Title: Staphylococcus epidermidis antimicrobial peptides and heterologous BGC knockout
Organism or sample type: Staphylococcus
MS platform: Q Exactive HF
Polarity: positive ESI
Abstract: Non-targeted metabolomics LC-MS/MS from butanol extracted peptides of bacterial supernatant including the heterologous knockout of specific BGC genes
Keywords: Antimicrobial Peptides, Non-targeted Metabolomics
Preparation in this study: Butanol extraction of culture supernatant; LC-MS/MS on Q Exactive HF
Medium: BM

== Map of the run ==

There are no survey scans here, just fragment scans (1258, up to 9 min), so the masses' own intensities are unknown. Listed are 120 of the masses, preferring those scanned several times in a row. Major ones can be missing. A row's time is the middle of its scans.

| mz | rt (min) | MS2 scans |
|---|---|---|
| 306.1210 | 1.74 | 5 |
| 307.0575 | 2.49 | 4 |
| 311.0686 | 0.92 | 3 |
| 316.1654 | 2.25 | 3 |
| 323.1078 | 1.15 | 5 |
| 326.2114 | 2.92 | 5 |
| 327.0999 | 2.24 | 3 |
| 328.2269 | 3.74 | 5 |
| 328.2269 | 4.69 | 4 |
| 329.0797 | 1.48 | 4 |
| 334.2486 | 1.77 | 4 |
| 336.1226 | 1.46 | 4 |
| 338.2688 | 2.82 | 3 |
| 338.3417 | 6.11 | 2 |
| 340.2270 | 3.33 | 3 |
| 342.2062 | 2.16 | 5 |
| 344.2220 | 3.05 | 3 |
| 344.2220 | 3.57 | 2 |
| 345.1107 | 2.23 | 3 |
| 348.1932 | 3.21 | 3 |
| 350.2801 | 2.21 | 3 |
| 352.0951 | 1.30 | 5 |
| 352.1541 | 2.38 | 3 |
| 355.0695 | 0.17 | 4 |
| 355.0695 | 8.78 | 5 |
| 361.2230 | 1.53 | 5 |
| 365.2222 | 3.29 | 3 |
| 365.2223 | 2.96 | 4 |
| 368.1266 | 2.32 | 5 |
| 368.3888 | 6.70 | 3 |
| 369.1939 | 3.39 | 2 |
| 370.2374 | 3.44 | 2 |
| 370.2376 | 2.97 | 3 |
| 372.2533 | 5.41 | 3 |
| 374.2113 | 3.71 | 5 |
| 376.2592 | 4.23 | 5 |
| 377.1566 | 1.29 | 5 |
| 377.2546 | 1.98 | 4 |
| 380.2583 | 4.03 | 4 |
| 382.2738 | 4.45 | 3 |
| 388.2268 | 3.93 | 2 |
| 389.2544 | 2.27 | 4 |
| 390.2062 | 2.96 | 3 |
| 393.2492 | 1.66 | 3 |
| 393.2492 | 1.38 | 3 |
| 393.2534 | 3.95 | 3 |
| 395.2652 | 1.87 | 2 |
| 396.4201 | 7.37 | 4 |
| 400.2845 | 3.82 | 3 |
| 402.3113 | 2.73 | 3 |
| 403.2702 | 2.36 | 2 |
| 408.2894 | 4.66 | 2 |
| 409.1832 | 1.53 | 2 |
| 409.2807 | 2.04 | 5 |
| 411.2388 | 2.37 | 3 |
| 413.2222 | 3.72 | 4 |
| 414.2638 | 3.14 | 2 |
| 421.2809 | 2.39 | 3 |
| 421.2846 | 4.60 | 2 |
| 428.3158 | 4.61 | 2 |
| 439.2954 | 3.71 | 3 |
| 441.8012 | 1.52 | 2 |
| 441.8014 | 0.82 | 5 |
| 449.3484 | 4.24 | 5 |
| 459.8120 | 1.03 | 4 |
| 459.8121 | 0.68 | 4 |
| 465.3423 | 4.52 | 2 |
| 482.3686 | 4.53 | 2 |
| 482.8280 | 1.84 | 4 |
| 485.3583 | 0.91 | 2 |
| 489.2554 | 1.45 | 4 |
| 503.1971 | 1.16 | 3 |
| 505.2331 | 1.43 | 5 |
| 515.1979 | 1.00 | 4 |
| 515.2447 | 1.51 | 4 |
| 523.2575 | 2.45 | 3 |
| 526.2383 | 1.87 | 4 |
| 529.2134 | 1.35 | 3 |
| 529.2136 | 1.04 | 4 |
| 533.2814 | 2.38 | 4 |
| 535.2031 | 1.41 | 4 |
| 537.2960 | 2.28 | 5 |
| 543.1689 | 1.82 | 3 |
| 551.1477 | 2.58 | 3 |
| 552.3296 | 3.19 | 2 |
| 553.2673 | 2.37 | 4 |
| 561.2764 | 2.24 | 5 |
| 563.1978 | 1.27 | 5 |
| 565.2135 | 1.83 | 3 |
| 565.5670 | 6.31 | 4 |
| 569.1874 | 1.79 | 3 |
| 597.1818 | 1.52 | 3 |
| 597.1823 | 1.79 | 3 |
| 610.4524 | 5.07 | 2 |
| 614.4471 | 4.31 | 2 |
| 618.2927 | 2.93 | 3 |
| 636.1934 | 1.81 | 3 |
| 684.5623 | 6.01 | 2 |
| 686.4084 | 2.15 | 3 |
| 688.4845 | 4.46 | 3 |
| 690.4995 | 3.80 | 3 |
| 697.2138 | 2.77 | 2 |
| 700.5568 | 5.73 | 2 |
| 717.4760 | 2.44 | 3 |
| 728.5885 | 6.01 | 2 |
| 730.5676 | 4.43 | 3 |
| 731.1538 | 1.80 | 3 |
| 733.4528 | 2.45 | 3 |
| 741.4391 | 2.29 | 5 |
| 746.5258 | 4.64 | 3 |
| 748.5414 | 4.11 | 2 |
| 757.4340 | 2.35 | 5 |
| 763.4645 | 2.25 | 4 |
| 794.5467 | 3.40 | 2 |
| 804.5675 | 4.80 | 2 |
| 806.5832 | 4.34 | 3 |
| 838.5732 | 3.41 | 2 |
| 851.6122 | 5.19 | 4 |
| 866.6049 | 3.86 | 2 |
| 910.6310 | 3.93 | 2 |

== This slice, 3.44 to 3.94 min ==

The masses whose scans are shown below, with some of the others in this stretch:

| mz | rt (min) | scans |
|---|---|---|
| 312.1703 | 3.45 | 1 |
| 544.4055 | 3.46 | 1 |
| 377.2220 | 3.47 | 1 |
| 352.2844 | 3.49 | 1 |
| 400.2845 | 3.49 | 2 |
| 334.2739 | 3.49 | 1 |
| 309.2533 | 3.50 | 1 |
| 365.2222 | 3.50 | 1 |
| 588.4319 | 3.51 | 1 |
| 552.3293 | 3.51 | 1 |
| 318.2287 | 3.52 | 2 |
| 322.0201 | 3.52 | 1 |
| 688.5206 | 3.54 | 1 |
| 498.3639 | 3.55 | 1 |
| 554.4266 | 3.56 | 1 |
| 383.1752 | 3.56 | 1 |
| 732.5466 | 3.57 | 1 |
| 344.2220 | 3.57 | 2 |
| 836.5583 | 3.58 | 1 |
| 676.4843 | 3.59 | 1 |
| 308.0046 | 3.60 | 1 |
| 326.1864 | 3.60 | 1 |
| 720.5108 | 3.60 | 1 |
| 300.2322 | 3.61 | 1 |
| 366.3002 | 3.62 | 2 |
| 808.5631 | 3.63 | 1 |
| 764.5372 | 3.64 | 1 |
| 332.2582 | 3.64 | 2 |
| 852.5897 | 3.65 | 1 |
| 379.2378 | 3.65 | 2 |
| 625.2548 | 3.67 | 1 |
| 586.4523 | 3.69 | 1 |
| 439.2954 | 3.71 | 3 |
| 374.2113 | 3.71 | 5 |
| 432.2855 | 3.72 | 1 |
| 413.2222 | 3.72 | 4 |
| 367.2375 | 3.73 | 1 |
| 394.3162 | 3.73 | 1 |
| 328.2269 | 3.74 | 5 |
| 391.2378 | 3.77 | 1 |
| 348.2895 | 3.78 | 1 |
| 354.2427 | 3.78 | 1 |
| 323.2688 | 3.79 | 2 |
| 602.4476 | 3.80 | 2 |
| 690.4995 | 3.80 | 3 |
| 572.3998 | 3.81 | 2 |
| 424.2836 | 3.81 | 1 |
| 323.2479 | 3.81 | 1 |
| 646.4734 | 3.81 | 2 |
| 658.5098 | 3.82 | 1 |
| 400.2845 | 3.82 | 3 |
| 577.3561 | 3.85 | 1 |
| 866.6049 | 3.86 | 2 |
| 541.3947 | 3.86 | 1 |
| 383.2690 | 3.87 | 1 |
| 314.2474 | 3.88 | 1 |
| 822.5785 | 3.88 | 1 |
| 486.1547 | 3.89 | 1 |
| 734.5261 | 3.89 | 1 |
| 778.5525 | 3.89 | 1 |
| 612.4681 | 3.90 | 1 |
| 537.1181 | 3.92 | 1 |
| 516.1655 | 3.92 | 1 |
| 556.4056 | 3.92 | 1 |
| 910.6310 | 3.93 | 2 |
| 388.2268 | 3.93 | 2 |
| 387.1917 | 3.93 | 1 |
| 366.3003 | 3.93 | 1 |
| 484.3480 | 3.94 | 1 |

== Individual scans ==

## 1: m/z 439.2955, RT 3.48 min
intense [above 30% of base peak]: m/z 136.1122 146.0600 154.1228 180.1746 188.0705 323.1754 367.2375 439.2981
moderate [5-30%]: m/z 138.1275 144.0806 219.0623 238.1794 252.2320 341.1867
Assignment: Ion formula C27H39N2O3+; adduct and structure open. Confidence 0.97.
Peak assignments:
136.1122 C9H14N+
138.1275 C9H16N+
144.0806 C10H10N+
146.0600 C9H8NO+
154.1228 C9H16NO+
180.1746 C12H22N+
188.0705 C11H10NO2+
252.2320 C16H30NO+ (C11H9NO2 lost)
323.1754 C20H23N2O2+ (C7H16O lost)
341.1867 C20H25N2O3+ (C7H14 lost)
439.2981 C27H39N2O3+ (precursor)

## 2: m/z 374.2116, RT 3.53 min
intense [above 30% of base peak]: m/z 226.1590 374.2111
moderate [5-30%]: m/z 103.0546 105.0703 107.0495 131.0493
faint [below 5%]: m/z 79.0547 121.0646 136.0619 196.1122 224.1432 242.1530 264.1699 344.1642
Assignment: Ion formula C25H28NO2+; adduct and structure open. Confidence 0.99.
Peak assignments:
79.0547 C6H7+
103.0546 C8H7+
105.0703 C8H9+
107.0495 C7H7O+
131.0493 C9H7O+
224.1432 C16H18N+ (C9H10O2 lost)
226.1590 C16H20N+ (C9H8O2 lost)
374.2111 C25H28NO2+ (precursor)

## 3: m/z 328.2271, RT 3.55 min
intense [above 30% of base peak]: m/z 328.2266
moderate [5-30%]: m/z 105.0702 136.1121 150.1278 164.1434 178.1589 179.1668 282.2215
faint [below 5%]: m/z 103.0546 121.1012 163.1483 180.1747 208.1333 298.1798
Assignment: C21H30NO2+; most likely C21H29NO2 as [M+H]+. No structure assigned. Confidence 0.93. Class: Carboxylic acids and derivatives.
Peak assignments:
103.0546 C8H7+
105.0702 C8H9+
121.1012 C9H13+
136.1121 C9H14N+ (C12H16O2 lost)
150.1278 C10H16N+ (C11H14O2 lost)
163.1483 C12H19+ (C9H11NO2 lost)
164.1434 C11H18N+ (C10H12O2 lost)
178.1589 C12H20N+ (C9H10O2 lost)
180.1747 C12H22N+ (C9H8O2 lost)
208.1333 C12H18NO2+ (C9H12 lost)
282.2215 C20H28N+ (CH2O2 lost)
328.2266 C21H30NO2+ (precursor)

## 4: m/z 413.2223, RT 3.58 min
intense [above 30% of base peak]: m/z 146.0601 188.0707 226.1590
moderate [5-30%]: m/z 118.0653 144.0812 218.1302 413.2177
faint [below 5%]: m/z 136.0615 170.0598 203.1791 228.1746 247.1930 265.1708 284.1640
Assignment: C27H29N2O2+; most likely C27H28N2O2 as [M+H]+. No structure assigned. Confidence 0.71.
Peak assignments:
118.0653 C8H8N+
144.0812 C10H10N+
146.0601 C9H8NO+
188.0707 C11H10NO2+
226.1590 C16H20N+ (C11H9NO2 lost)
Possible structures for C27H28N2O2 [M+H]+ (probability):
O=C(O)C(Cc1c[nH]c2ccccc12)NCCCC(c1ccccc1)c1ccccc1 (in silico) 16%
none of these 84%

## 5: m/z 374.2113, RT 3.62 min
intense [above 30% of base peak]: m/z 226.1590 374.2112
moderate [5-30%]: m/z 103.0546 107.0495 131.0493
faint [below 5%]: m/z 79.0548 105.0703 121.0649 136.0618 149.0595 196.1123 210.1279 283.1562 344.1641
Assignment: Ion formula C25H28NO2+; adduct and structure open. Confidence 0.99.
Peak assignments:
79.0548 C6H7+
103.0546 C8H7+
105.0703 C8H9+
107.0495 C7H7O+
131.0493 C9H7O+
226.1590 C16H20N+ (C9H8O2 lost)
374.2112 C25H28NO2+ (precursor)

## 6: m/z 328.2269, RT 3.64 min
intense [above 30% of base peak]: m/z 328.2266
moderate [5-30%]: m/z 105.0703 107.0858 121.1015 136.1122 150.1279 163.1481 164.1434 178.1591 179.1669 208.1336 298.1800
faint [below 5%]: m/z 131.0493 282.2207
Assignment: C21H30NO2+; most likely C21H29NO2 as [M+H]+. No structure assigned. Confidence 0.85.
Peak assignments:
105.0703 C8H9+
107.0858 C8H11+
121.1015 C9H13+
131.0493 C9H7O+ (C12H23NO lost)
136.1122 C9H14N+ (C12H16O2 lost)
150.1279 C10H16N+ (C11H14O2 lost)
163.1481 C12H19+ (C9H11NO2 lost)
164.1434 C11H18N+ (C10H12O2 lost)
178.1591 C12H20N+ (C9H10O2 lost)
208.1336 C12H18NO2+ (C9H12 lost)
298.1800 C19H24NO2+ (C2H6 lost)
328.2266 C21H30NO2+ (precursor)

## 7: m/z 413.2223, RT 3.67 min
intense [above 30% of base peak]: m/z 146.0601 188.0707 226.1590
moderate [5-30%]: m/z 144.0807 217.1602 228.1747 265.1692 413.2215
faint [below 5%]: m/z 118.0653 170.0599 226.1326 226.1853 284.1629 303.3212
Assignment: Ion formula probably C27H29N2O2+. Confidence 0.71.
Peak assignments:
144.0807 C10H10N+
146.0601 C9H8NO+
188.0707 C11H10NO2+
217.1602 C15H21O+ (C12H8N2O lost)
226.1590 C16H20N+ (C11H9NO2 lost)
228.1747 C16H22N+ (C11H7NO2 lost)
413.2215 C27H29N2O2+ (precursor)
Possible structures for C27H28N2O2 [M+H]+ (probability):
O=C(O)C(Cc1c[nH]c2ccccc12)NCCCC(c1ccccc1)c1ccccc1 (in silico) 16%
none of these 84%

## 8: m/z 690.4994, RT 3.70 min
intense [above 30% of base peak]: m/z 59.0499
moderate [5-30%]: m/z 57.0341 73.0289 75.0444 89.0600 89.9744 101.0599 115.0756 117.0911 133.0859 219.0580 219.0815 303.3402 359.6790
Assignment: Ion formula probably C33H72NO13+. This spectrum alone may not be enough to confirm it. Confidence 0.56.
Peak assignments:
57.0341 C3H5O+
59.0499 C3H7O+
73.0289 C3H5O2+
75.0444 C3H7O2+
89.0600 C4H9O2+
101.0599 C5H9O2+
115.0756 C6H11O2+
117.0911 C6H13O2+
133.0859 C6H13O3+
219.0815 C16H11O+

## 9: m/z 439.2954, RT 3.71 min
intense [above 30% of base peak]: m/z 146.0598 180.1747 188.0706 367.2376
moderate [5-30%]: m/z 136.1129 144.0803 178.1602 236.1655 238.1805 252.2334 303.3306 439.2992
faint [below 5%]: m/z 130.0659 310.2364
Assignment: Ion formula C27H39N2O3+; adduct and structure open. Confidence 0.97.
Peak assignments:
130.0659 C9H8N+
136.1129 C9H14N+
144.0803 C10H10N+
146.0598 C9H8NO+
178.1602 C12H20N+
180.1747 C12H22N+
188.0706 C11H10NO2+
236.1655 C14H22NO2+
238.1805 C14H24NO2+
252.2334 C16H30NO+ (C11H9NO2 lost)
439.2992 C27H39N2O3+ (precursor)

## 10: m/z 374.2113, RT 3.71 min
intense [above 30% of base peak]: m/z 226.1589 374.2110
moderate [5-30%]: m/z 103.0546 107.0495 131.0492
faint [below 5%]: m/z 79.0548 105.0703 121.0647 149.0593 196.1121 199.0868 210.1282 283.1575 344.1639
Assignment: Ion formula C25H28NO2+; adduct and structure open. Confidence 0.99.
Peak assignments:
79.0548 C6H7+
103.0546 C8H7+
107.0495 C7H7O+
131.0492 C9H7O+
226.1589 C16H20N+ (C9H8O2 lost)
374.2110 C25H28NO2+ (precursor)

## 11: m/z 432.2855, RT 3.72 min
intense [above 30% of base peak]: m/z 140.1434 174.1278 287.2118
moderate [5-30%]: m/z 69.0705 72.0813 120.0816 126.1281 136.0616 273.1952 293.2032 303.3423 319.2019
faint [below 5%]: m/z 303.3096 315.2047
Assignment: Ion formula probably C24H38N3O4+. Confidence 0.75.
Peak assignments:
69.0705 C5H9+
72.0813 C4H10N+
120.0816 C8H10N+
126.1281 C8H16N+
136.0616 C4H10NO4+
140.1434 C9H18N+
174.1278 C12H16N+
287.2118 C18H27N2O+ (C6H11NO3 lost)
319.2019 C18H27N2O3+ (C6H11NO lost)

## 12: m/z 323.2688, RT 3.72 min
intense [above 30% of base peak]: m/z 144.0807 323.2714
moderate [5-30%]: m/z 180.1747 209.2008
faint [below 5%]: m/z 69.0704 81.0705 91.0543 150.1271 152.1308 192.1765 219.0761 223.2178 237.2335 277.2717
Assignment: Ion formula probably C19H35N2O2+. This scan alone may not settle the call. Confidence 0.71.
Peak assignments:
69.0704 C5H9+
144.0807 C10H10N+
180.1747 C12H22N+ (C7H13NO2 lost)
223.2178 C14H27N2+ (C5H8O2 lost)
237.2335 C15H29N2+ (C4H6O2 lost)
323.2714 C19H35N2O2+ (precursor)

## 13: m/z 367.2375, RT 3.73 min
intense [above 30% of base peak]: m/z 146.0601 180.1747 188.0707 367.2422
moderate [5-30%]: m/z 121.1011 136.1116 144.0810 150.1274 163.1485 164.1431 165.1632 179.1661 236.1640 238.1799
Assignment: C23H31N2O2+; most likely C23H30N2O2 as [M+H]+. No structure assigned. Confidence 0.80.
Peak assignments:
121.1011 C9H13+
136.1116 C9H14N+
144.0810 C10H10N+
146.0601 C9H8NO+
150.1274 C10H16N+
163.1485 C12H19+
164.1431 C11H18N+
180.1747 C12H22N+ (C11H9NO2 lost)
188.0707 C11H10NO2+ (C12H21N lost)
238.1799 C14H24NO2+ (C9H7N lost)
367.2422 C23H31N2O2+ (precursor)

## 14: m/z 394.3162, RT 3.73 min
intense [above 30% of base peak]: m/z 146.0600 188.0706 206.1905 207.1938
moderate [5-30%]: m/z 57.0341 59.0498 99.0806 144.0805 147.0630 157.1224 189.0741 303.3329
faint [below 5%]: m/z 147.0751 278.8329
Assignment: Low-mass fragments fit 157.1224 C9H17O2+, 146.0600 C9H8NO+, 99.0806 C6H11O+, 57.0341 C3H5O+. No confident formula. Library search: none.

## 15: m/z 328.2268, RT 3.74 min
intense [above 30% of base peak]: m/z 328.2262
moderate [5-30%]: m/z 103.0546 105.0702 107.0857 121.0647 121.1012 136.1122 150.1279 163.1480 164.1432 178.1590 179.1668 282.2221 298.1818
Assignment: C21H30NO2+; most likely C21H29NO2 as [M+H]+. No structure assigned. Confidence 0.85.
Peak assignments:
103.0546 C8H7+
105.0702 C8H9+
107.0857 C8H11+
121.0647 C8H9O+
121.1012 C9H13+
136.1122 C9H14N+ (C12H16O2 lost)
150.1279 C10H16N+ (C11H14O2 lost)
163.1480 C12H19+ (C9H11NO2 lost)
164.1432 C11H18N+ (C10H12O2 lost)
178.1590 C12H20N+ (C9H10O2 lost)
282.2221 C20H28N+ (CH2O2 lost)
298.1818 C19H24NO2+ (C2H6 lost)
328.2262 C21H30NO2+ (precursor)

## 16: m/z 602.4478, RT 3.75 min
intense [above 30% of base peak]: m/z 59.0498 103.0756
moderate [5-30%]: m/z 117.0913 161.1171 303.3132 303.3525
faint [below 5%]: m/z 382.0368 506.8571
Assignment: C29H64NO11+; most likely C29H60O11 as [M+NH4]+. No structure assigned. Confidence 0.90.
Peak assignments:
59.0498 C3H7O+
103.0756 C5H11O2+
117.0913 C6H13O2+
161.1171 C8H17O3+
Possible structures for C29H60O11 [M+NH4]+ (probability):
CC(O)COC(C)COC(C)COC(C)COC(C)COC(C)COC(C)COC(C)COC(C)COCCO (in silico) 13%
CC(CO)OCC(C)OCC(C)OCC(C)OCC(C)OCC(C)OCC(C)OCC(C)OCC(C)OCCO (in silico) 9%
CCOCC(O)COC(C)COC(C)COC(C)COC(C)COC(C)COC(C)COC(C)COC(C)CO 4%
none of these 74%

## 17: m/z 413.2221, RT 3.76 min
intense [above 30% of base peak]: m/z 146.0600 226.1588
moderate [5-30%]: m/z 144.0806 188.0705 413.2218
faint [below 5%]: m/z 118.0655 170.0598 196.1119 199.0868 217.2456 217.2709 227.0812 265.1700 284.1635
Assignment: C27H29N2O2+; most likely C27H28N2O2 as [M+H]+. No structure assigned. Confidence 0.71.
Peak assignments:
144.0806 C10H10N+
146.0600 C9H8NO+
188.0705 C11H10NO2+
226.1588 C16H20N+ (C11H9NO2 lost)
413.2218 C27H29N2O2+ (precursor)
Possible structures for C27H28N2O2 [M+H]+ (probability):
O=C(O)C(Cc1c[nH]c2ccccc12)NCCCC(c1ccccc1)c1ccccc1 (in silico) 16%
none of these 84%

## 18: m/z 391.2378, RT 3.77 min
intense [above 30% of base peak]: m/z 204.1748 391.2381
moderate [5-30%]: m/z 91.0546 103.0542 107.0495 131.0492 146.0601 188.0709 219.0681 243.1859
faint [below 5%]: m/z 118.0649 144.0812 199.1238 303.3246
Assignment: Ion formula C25H31N2O2+; adduct and structure open. This ion alone may not settle the call. Confidence 0.91.
Peak assignments:
91.0546 C7H7+
103.0542 C8H7+
107.0495 C7H7O+
118.0649 C8H8N+
131.0492 C9H7O+
144.0812 C10H10N+
146.0601 C9H8NO+
188.0709 C11H10NO2+
199.1238 C13H15N2+ (C12H16O2 lost)
204.1748 C14H22N+ (C11H9NO2 lost)
219.0681 C15H9NO+•
243.1859 C16H23N2+ (C9H8O2 lost)
391.2381 C25H31N2O2+ (precursor)

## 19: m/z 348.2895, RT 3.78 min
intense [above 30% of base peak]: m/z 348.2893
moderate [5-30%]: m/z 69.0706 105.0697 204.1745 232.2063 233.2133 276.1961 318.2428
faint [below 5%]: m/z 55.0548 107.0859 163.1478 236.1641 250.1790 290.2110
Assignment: Ion formula C22H38NO2+; adduct and structure open. Confidence 0.99.
Peak assignments:
55.0548 C4H7+
69.0706 C5H9+
105.0697 C8H9+
107.0859 C8H11+
163.1478 C12H19+ (C10H19NO2 lost)
204.1745 C14H22N+ (C8H16O2 lost)
232.2063 C16H26N+ (C6H12O2 lost)
276.1961 C17H26NO2+ (C5H12 lost)
318.2428 C20H32NO2+ (C2H6 lost)
348.2893 C22H38NO2+ (precursor)

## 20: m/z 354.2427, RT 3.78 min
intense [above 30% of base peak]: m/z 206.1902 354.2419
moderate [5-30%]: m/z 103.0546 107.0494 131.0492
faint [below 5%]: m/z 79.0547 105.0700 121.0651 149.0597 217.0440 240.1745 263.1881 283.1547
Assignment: Ion formula C23H32NO2+; adduct and structure open. Confidence 0.99.
Peak assignments:
79.0547 C6H7+
103.0546 C8H7+
107.0494 C7H7O+
121.0651 C8H9O+
131.0492 C9H7O+
206.1902 C14H24N+ (C9H8O2 lost)
354.2419 C23H32NO2+ (precursor)

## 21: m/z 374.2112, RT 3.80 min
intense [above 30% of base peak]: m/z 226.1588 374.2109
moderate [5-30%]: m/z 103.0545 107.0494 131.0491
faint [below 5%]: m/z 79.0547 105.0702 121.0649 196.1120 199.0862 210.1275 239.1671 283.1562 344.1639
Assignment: Ion formula C25H28NO2+; adduct and structure open. Confidence 0.99.
Peak assignments:
79.0547 C6H7+
103.0545 C8H7+
105.0702 C8H9+
107.0494 C7H7O+
131.0491 C9H7O+
196.1120 C14H14N+ (C11H14O2 lost)
226.1588 C16H20N+ (C9H8O2 lost)
374.2109 C25H28NO2+ (precursor)

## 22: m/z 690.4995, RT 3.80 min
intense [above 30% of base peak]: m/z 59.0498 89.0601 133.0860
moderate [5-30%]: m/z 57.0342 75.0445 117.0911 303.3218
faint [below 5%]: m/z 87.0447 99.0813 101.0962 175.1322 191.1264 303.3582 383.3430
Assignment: Ion formula probably C33H72NO13+. Confidence 0.62.
Peak assignments:
57.0342 C3H5O+
59.0498 C3H7O+
75.0445 C3H7O2+
89.0601 C4H9O2+
101.0962 C6H13O+
117.0911 C6H13O2+
133.0860 C6H13O3+

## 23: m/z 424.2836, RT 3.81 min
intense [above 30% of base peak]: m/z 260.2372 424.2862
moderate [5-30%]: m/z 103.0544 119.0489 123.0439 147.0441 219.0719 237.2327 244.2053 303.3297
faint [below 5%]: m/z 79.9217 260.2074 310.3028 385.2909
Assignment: Low-mass fragments fit 123.0439 C7H7O2+, 103.0544 C8H7+. Formula candidates: C27H38NO3+, score 0.38. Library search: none.

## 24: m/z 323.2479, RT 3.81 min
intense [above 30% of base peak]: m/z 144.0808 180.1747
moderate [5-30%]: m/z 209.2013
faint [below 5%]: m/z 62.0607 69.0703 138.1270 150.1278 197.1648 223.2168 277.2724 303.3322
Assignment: Ion formula probably C22H31N2+. Confidence 0.68.
Peak assignments:
144.0808 C10H10N+ (C12H21N lost)
180.1747 C12H22N+ (C10H9N lost)
209.2013 C13H25N2+ (C9H6 lost)

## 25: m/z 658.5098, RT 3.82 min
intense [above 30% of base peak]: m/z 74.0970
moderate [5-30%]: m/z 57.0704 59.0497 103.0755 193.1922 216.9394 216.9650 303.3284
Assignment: Low-mass fragments fit 103.0755 C5H11O2+, 74.0970 C4H12N+, 59.0497 C3H7O+, 57.0704 C4H9+. No confident formula. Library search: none.

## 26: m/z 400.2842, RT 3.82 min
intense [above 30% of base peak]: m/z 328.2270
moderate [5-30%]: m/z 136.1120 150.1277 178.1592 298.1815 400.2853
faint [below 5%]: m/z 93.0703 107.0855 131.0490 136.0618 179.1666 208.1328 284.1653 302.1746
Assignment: Ion formula C25H38NO3+; adduct and structure open.

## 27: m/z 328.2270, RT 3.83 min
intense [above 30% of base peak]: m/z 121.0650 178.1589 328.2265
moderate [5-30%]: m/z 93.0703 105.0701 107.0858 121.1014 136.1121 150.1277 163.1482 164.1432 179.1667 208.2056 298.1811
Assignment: C21H30NO2+; most likely C21H29NO2 as [M+H]+. No structure assigned. Confidence 0.85.
Peak assignments:
93.0703 C7H9+
105.0701 C8H9+
107.0858 C8H11+
121.0650 C8H9O+
121.1014 C9H13+
136.1121 C9H14N+ (C12H16O2 lost)
150.1277 C10H16N+ (C11H14O2 lost)
163.1482 C12H19+ (C9H11NO2 lost)
164.1432 C11H18N+ (C10H12O2 lost)
178.1589 C12H20N+ (C9H10O2 lost)
208.2056 C14H26N+ (C7H4O2 lost)
298.1811 C19H24NO2+ (C2H6 lost)
328.2265 C21H30NO2+ (precursor)

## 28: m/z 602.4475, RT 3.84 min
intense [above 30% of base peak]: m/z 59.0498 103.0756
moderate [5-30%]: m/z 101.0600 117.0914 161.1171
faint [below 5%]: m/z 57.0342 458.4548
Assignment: C29H64NO11+; most likely C29H60O11 as [M+NH4]+. No structure assigned. Confidence 0.91.
Peak assignments:
57.0342 C3H5O+
59.0498 C3H7O+
101.0600 C5H9O2+
103.0756 C5H11O2+
117.0914 C6H13O2+
161.1171 C8H17O3+
Possible structures for C29H60O11 [M+NH4]+ (probability):
CC(O)COC(C)COC(C)COC(C)COC(C)COC(C)COC(C)COC(C)COC(C)COCCO (in silico) 13%
CC(CO)OCC(C)OCC(C)OCC(C)OCC(C)OCC(C)OCC(C)OCC(C)OCC(C)OCCO (in silico) 9%
CCOCC(O)COC(C)COC(C)COC(C)COC(C)COC(C)COC(C)COC(C)COC(C)CO 4%
none of these 74%

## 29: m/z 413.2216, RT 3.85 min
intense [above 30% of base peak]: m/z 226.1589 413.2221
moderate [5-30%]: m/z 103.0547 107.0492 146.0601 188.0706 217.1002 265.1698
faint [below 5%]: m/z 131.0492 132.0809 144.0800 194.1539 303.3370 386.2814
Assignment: Ion formula probably C27H29N2O2+. This scan alone may not settle the call. Confidence 0.70.
Peak assignments:
103.0547 C8H7+
107.0492 C7H7O+
131.0492 C9H7O+
132.0809 C9H10N+
146.0601 C9H8NO+
188.0706 C11H10NO2+
194.1539 C12H20NO+
226.1589 C16H20N+ (C11H9NO2 lost)
265.1698 C18H21N2+ (C9H8O2 lost)
413.2221 C27H29N2O2+ (precursor)
Possible structures for C27H28N2O2 [M+H]+ (probability):
O=C(O)C(Cc1c[nH]c2ccccc12)NCCCC(c1ccccc1)c1ccccc1 (in silico) 10%
none of these 90%

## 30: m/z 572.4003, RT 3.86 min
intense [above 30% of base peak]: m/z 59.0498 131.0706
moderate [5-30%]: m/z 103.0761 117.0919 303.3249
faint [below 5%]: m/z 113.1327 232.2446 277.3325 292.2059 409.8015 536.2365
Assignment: C27H58NO11+; most likely C27H54O11 as [M+NH4]+. No structure assigned. Confidence 0.96.
Peak assignments:
59.0498 C3H7O+
103.0761 C5H11O2+
113.1327 C8H17+
117.0919 C6H13O2+
131.0706 C6H11O3+
292.2059 C21H26N+
Possible structures for C27H54O11 [M+NH4]+ (probability):
CC(O)COC(C)COC(C)COC(C)COC(C)COC(C)COC(C)COC(C)COC(C)C(=O)O (in silico) 10%
CC(O)COC(C)COC(C)COC(C)C(=O)OC(C)COC(C)COC(C)COC(C)COC(C)CO 8%
CC(O)COC(C)COC(C)COC(C)COC(C)COC(C)COC(C)COC(C)COCCC(=O)O 7%
none of these 75%

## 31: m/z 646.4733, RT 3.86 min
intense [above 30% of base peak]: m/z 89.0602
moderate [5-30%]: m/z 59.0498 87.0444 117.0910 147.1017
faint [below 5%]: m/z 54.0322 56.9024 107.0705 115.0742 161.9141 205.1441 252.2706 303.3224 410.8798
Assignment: C31H68NO12+; most likely C31H64O12 as [M+NH4]+. No structure assigned. Confidence 0.94.
Peak assignments:
59.0498 C3H7O+
87.0444 C4H7O2+
89.0602 C4H9O2+
117.0910 C6H13O2+
147.1017 C7H15O3+
Possible structures for C31H64O12 [M+NH4]+ (probability):
CC(CO)OCC(C)OCC(C)OCC(C)OCC(C)OCC(C)OCC(C)OCC(C)OCC(C)OCCOCCO (in silico) 13%
COCC(O)COC(C)COC(C)COC(C)COC(C)COC(C)COC(C)COC(C)COC(C)COC(C)CO 6%
CC(O)COC(C)COC(C)COC(C)COC(C)COC(C)COC(C)COC(C)COC(C)COCCOCCO (in silico) 3%
none of these 78%

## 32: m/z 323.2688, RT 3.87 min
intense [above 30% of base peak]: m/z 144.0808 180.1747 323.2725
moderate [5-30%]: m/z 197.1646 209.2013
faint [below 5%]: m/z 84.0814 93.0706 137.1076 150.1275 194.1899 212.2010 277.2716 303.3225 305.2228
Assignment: Formula candidates: C19H35N2O2+, score 0.85. Under C19H35N2O2+: assigned ions: 209.2013 C13H25N2+, 197.1646 C11H21N2O+, 180.1747 C12H22N+, 144.0808 C10H10N+. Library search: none.

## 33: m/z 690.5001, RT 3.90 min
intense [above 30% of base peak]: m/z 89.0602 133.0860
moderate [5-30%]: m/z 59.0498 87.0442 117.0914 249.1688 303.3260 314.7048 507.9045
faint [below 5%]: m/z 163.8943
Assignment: Ion formula probably C33H72NO13+. Confidence 0.62.
Peak assignments:
59.0498 C3H7O+
87.0442 C4H7O2+
89.0602 C4H9O2+
117.0914 C6H13O2+
133.0860 C6H13O3+

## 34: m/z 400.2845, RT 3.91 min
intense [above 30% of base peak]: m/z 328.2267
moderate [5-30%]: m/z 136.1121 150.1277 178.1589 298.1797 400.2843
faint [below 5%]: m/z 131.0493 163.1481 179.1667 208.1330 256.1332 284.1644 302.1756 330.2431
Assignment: Ion formula C25H38NO3+; adduct and structure open.

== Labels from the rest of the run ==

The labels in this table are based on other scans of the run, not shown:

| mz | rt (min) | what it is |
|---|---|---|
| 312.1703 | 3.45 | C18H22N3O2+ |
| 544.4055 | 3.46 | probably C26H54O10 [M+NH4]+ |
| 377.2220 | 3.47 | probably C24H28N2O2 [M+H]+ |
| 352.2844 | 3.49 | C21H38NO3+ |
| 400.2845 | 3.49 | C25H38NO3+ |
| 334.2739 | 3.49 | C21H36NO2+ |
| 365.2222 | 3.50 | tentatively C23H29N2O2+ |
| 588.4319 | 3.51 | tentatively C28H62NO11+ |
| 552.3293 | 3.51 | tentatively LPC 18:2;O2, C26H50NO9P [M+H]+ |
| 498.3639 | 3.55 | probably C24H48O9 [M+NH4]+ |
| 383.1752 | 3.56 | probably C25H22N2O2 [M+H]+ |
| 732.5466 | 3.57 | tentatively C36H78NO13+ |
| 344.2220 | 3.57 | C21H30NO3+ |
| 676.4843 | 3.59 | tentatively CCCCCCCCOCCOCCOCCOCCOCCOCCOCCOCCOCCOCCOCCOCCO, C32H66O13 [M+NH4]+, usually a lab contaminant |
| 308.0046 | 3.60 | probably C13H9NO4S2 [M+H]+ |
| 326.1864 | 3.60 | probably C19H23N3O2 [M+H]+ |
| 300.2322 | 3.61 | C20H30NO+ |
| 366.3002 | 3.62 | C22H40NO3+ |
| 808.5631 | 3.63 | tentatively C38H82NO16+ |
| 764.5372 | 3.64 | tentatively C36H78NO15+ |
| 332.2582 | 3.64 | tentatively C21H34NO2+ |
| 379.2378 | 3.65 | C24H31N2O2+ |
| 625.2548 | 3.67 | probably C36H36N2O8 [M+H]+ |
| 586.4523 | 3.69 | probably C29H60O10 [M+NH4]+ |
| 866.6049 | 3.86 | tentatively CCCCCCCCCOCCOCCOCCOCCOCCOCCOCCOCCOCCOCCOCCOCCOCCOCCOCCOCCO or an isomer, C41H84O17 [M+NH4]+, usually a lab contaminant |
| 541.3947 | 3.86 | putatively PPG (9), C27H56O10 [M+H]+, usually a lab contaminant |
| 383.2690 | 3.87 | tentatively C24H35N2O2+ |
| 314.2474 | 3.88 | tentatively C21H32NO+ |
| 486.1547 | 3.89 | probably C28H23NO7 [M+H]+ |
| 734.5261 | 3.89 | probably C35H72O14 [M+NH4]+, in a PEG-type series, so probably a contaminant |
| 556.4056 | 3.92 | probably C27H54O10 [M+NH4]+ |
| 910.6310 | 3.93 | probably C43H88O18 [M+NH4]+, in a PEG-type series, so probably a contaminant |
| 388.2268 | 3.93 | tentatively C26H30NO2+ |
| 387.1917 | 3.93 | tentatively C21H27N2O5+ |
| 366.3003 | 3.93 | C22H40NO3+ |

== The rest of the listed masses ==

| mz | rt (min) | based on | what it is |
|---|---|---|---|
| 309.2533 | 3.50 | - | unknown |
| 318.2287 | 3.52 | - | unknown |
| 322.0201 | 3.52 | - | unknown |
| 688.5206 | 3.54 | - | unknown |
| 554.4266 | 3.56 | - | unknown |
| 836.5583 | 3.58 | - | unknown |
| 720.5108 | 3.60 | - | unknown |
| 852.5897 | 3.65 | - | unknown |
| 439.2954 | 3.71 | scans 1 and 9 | C27H39N2O3+ |
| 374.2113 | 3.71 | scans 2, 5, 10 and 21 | C25H28NO2+ |
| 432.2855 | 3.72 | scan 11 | tentatively C24H38N3O4+ |
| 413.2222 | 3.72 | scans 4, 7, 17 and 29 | probably C27H28N2O2 [M+H]+ |
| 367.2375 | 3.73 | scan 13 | probably C23H30N2O2 [M+H]+ |
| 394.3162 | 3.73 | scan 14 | unknown |
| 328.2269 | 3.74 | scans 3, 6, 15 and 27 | probably C21H29NO2 [M+H]+ |
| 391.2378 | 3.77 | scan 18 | probably C25H31N2O2+ |
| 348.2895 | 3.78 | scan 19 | C22H38NO2+ |
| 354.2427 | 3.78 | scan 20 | C23H32NO2+ |
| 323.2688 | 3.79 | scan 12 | tentatively C19H35N2O2+ |
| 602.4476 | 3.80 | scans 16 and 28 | probably C29H60O11 [M+NH4]+, in a PEG-type series, so probably a contaminant |
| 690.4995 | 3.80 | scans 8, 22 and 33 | tentatively C33H72NO13+, in a PEG-type series, so probably a contaminant |
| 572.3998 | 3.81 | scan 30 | probably C27H54O11 [M+NH4]+ |
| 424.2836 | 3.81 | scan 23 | unknown |
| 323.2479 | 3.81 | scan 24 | tentatively C22H31N2+ |
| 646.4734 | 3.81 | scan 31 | probably C31H64O12 [M+NH4]+, in a PEG-type series, so probably a contaminant |
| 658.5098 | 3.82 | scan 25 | unknown |
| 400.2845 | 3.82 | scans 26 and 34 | probably C25H38NO3+ |
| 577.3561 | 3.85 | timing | probably [M+Na]+ of the molecule that gives 572.3998 (C27H54O11) |
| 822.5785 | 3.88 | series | likely an ethoxylated polymer, one of a series 44.026 Da apart in neutral mass |
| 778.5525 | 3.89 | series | likely an ethoxylated polymer, one of a series 44.026 Da apart in neutral mass |
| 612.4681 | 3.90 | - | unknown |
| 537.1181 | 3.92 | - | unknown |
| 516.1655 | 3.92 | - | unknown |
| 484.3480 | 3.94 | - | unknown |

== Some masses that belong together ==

- At 3.81 min, 2 masses probably come from one molecule, C27H54O11: 572.3998 [M+NH4]+ and 577.3561 [M+Na]+.